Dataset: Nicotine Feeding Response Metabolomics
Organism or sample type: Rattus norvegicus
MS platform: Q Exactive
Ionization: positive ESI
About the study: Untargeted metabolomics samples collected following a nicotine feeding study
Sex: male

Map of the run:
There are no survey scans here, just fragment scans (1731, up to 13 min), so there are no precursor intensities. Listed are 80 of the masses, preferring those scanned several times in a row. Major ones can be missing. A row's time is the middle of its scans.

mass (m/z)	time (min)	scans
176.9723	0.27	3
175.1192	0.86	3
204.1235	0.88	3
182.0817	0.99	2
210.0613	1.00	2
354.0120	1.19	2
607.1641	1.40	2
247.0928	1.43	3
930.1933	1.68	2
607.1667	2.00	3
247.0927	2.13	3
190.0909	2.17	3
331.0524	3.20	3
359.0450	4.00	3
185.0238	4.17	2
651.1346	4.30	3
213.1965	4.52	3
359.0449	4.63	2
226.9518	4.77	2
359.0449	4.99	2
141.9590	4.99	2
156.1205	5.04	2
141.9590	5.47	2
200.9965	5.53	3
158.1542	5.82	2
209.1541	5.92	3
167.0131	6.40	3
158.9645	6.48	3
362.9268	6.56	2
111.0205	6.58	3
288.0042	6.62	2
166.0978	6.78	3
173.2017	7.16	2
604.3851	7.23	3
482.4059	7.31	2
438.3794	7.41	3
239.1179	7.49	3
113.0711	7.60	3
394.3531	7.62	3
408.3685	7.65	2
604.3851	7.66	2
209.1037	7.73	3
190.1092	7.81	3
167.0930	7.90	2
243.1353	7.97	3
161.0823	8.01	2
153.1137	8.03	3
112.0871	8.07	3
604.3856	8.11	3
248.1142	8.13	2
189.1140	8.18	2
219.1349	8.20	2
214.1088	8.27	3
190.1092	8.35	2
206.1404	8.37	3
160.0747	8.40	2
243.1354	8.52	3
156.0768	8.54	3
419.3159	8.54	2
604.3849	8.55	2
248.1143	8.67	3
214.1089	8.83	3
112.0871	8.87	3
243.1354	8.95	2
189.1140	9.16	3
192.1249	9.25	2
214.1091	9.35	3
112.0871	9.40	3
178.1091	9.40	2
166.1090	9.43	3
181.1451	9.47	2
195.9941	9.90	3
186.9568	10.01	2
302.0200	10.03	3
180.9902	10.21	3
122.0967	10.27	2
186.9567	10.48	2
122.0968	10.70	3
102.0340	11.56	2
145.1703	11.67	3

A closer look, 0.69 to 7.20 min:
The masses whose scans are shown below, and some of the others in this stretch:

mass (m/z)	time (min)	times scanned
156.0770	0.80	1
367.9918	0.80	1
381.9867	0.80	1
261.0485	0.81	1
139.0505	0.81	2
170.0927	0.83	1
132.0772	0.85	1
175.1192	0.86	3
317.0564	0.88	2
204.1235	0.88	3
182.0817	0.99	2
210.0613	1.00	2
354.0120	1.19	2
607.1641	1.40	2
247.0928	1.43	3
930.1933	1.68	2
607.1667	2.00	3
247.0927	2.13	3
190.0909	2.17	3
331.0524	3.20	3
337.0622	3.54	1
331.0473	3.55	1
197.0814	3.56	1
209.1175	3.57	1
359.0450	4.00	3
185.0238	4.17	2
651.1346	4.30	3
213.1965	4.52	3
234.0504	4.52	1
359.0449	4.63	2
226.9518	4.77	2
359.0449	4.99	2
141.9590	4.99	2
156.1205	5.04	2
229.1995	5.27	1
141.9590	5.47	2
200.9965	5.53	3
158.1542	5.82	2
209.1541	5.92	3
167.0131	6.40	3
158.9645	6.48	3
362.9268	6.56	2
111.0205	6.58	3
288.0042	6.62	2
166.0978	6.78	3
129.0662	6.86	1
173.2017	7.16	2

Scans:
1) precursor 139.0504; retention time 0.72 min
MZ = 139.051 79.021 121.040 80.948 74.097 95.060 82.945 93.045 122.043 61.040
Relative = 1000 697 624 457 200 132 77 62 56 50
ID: Likely Urocanic acid, O=C(O)C=Cc1cnc[nH]1 (C6H6N2O2, [M+H]+).

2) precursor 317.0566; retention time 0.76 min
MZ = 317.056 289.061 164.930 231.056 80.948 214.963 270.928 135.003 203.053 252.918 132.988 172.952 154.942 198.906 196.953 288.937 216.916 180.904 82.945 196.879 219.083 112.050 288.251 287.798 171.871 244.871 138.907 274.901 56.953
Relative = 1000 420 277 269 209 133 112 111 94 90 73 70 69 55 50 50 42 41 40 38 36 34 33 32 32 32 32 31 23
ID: Mass differences fit CO to 289.061, C3H2O3 to 231.056. By mass alone: 112.050 C4H6N3O+. No formula scored well. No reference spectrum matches.

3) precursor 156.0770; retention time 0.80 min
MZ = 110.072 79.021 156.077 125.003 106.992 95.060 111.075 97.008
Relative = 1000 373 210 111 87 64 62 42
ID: Likely histidine, NC(Cc1c[nH]cn1)C(=O)O (C6H9N3O2, [M+H]+). (p = 0.87). Class: Carboxylic acids and derivatives.
Fragment ions: 156.077 precursor | 110.072 C5H8N3+ histidine immonium | 95.060 C5H7N2+ (loss of CH3NO2)
Chance of each structure for C6H9N3O2 [M+H]+: histidine, NC(Cc1c[nH]cn1)C(=O)O: 0.87 | not listed: 0.13

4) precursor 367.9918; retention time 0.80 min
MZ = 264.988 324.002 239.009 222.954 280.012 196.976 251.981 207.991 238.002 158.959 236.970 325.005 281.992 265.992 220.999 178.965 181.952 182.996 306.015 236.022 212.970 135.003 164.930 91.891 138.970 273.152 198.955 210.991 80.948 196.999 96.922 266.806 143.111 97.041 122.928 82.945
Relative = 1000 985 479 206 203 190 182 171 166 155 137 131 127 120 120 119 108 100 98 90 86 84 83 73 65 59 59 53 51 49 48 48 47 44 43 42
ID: Likely metal adduct ion. (p = 0.78)

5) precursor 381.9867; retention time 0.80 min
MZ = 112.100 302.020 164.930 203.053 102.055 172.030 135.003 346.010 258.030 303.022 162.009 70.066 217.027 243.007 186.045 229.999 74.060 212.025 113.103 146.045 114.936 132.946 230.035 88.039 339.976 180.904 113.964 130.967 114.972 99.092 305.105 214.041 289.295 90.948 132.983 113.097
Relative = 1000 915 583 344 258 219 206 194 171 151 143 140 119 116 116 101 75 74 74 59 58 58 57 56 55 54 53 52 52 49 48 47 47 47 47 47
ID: Mass differences fit HCl to 346.010, HPO3 to 302.020. By mass alone: 102.055 C4H8NO2+, 88.039 C3H6NO2+, 74.060 C3H8NO+, 70.066 C4H8N+. No formula scored well. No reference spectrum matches.

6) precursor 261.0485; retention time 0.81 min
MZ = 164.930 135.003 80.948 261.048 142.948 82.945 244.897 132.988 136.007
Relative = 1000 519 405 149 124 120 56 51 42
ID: Ion formula probably C7H14KN2O6+. This ion alone may not settle the call. Some main peaks are unassigned, so the spectrum may be mixed.

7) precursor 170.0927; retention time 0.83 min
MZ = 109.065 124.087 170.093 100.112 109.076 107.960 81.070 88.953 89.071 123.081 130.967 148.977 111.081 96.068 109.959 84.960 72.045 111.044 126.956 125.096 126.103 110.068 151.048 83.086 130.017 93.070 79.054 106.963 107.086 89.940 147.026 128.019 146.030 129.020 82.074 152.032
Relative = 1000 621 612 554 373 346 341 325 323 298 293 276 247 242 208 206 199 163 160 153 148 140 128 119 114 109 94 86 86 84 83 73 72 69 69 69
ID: Likely formula C7H11N3O2 ([M+H]+, ion C7H12N3O2+).

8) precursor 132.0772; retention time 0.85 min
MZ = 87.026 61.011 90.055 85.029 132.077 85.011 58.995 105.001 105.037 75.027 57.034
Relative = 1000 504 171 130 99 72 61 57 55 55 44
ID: Composition C4H10N3O2+; not identified further. Some main peaks are unassigned, so the spectrum may be mixed.

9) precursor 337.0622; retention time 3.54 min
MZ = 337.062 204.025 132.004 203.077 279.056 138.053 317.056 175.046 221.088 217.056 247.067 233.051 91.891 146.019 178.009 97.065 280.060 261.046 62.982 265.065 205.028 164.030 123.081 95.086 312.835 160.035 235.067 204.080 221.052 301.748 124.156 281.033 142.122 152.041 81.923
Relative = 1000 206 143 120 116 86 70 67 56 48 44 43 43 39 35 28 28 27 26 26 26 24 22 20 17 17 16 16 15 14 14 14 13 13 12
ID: Mass differences fit HF to 317.056. By mass alone: 123.081 C8H11O+, 97.065 C6H9O+, 95.086 C7H11+. No formula scored well. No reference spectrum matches.

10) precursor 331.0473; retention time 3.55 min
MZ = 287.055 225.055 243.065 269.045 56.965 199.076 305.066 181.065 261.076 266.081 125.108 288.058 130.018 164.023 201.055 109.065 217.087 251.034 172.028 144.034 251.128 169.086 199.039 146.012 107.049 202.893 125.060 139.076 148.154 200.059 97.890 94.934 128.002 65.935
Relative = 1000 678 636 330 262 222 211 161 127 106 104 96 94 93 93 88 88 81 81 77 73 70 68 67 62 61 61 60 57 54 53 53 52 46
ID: Probably not a sample metabolite as such: calcium adduct ion, CaC15H15O6+. This scan alone may not settle the call. (p = 0.59)

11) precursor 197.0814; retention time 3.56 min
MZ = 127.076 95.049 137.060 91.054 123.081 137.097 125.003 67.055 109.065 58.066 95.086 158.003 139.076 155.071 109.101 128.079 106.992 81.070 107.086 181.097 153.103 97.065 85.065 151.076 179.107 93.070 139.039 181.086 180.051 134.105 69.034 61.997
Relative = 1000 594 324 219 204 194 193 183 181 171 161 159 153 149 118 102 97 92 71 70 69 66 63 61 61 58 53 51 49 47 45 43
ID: Likely formula C10H12O4 ([M+H]+, ion C10H13O4+). (p = 0.85).
Fragment ions: 155.071 C8H11O3+ (loss of C2H2O) | 151.076 C9H11O2+ (loss of CH2O2) | 139.076 C8H11O2+ (loss of C2H2O2) | 139.039 C7H7O3+ (loss of C3H6O) | 137.060 C8H9O2+ (loss of C2H4O2) | 127.076 C7H11O2+ (loss of C3H2O2) | 123.081 C8H11O+ (loss of C2H2O3) | 109.101 C8H13+ (loss of C2O4) | 109.065 C7H9O+ (loss of C3H4O3) | 107.086 C8H11+ (loss of C2H2O4) | 97.065 C6H9O+ | 95.086 C7H11+ | 95.049 C6H7O+ | 93.070 C7H9+ | 91.054 C7H7+ | 85.065 C5H9O+ | 81.070 C6H9+ | 69.034 C4H5O+ | 67.055 C5H7+
Chance of each structure for C10H12O4 [M+H]+: Cantharidin, CC12C(=O)OC(=O)C1(C)C1CCC2O1: 0.17 | not listed: 0.83

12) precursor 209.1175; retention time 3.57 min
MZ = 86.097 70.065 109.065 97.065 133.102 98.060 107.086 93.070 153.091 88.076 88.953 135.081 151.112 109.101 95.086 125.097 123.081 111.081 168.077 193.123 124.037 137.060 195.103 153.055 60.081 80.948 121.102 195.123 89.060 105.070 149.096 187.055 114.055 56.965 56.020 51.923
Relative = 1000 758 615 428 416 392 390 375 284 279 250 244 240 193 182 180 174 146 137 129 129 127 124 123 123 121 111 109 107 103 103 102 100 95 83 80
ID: Mass differences fit C4H8 to 153.055, C2H4O2 to 149.096. By mass alone: 168.077 C7H10N3O2+, 153.055 C8H9O3+, 149.096 C10H13O+, 135.081 C9H11O+, 133.102 C10H13+, 125.097 C8H13O+, 123.081 C8H11O+, 121.102 C9H13+, 111.081 C7H11O+, 109.101 C8H13+, 109.065 C7H9O+, 107.086 C8H11+, 105.070 C8H9+, 97.065 C6H9O+, 95.086 C7H11+, 93.070 C7H9+, 89.060 C4H9O2+, 88.076 C4H10NO+, 86.097 C5H12N+, 70.065 C4H8N+, 60.081 C3H10N+. No formula scored well. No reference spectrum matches.

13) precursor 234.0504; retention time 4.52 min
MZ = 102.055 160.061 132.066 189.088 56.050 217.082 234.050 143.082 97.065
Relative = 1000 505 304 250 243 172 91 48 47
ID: By mass alone: 102.055 C4H8NO2+, 56.050 C3H6N+. Candidate ion formulas, none certain: C6H14NNaO5P+ 0.37. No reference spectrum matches.

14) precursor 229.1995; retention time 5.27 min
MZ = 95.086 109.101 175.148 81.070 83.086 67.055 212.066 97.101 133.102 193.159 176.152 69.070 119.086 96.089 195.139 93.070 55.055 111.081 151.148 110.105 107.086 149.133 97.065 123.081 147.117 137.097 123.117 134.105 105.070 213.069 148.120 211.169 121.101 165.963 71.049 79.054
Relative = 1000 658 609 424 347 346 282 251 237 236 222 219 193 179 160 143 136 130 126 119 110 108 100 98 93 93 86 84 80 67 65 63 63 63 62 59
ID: Composition C13H26NO2+; not identified further. What was isolated is the M+1 isotope of that ion. (p = 0.98)

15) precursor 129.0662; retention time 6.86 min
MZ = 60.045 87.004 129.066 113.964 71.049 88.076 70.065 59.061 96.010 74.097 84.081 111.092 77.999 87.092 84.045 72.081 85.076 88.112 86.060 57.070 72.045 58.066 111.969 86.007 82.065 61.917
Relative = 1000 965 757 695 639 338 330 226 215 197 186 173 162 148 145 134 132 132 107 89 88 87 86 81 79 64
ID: Ion formula probably C5H9N2O2+.

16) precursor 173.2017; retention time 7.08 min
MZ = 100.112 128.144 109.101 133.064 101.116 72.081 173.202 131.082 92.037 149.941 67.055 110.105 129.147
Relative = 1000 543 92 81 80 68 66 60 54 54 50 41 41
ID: Likely formula C10H24N2 ([M+H]+, ion C10H25N2+). (p = 0.90). Class: Organonitrogen compounds. This scan alone may not settle the call.
Fragment ions: 173.202 precursor | 128.144 C8H18N+ (loss of C2H7N) | 100.112 C6H14N+ (loss of C4H11N) | 72.081 C4H10N+ | 67.055 C5H7+

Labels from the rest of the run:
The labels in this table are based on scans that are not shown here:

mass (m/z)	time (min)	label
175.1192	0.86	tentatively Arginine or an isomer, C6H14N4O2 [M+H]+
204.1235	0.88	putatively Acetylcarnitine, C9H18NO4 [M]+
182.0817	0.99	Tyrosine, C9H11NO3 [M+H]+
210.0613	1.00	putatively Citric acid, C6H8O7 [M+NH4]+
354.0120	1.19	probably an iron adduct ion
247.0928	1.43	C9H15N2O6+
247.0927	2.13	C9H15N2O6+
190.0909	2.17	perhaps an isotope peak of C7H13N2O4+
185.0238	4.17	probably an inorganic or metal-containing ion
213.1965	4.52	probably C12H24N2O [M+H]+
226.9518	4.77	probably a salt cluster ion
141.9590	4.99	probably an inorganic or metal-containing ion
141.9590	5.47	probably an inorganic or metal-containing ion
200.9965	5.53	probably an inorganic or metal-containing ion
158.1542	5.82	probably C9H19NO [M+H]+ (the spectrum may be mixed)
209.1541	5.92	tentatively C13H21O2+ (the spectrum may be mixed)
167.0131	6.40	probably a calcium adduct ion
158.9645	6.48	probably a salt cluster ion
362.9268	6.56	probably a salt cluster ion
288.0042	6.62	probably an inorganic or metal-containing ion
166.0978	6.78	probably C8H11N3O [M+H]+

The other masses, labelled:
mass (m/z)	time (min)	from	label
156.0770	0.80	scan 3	likely histidine, C6H9N3O2 [M+H]+
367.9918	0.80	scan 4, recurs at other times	probably a metal adduct ion (perhaps background, or a peak's tail)
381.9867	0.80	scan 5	unknown
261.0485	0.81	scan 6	tentatively C7H14KN2O6+ (the spectrum may be mixed)
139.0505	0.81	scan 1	likely Urocanic acid, C6H6N2O2 [M+H]+
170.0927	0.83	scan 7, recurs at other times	probably C7H11N3O2 [M+H]+ (perhaps background, or a peak's tail)
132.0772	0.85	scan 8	probably C4H10N3O2+ (the spectrum may be mixed)
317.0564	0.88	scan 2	unknown
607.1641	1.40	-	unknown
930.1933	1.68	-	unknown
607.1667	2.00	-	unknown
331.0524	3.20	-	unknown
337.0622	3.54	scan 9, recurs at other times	unknown (perhaps background, or a peak's tail)
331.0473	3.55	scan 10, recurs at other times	probably a calcium adduct ion (perhaps background, or a peak's tail)
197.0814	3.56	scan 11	probably C10H12O4 [M+H]+
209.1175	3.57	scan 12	unknown
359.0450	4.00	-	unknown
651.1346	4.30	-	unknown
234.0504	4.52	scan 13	unknown
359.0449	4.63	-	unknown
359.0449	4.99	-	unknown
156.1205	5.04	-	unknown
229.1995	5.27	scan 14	perhaps an isotope peak of C13H26NO2+
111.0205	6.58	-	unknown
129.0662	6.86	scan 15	tentatively C5H9N2O2+
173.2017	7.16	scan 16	probably C10H24N2 [M+H]+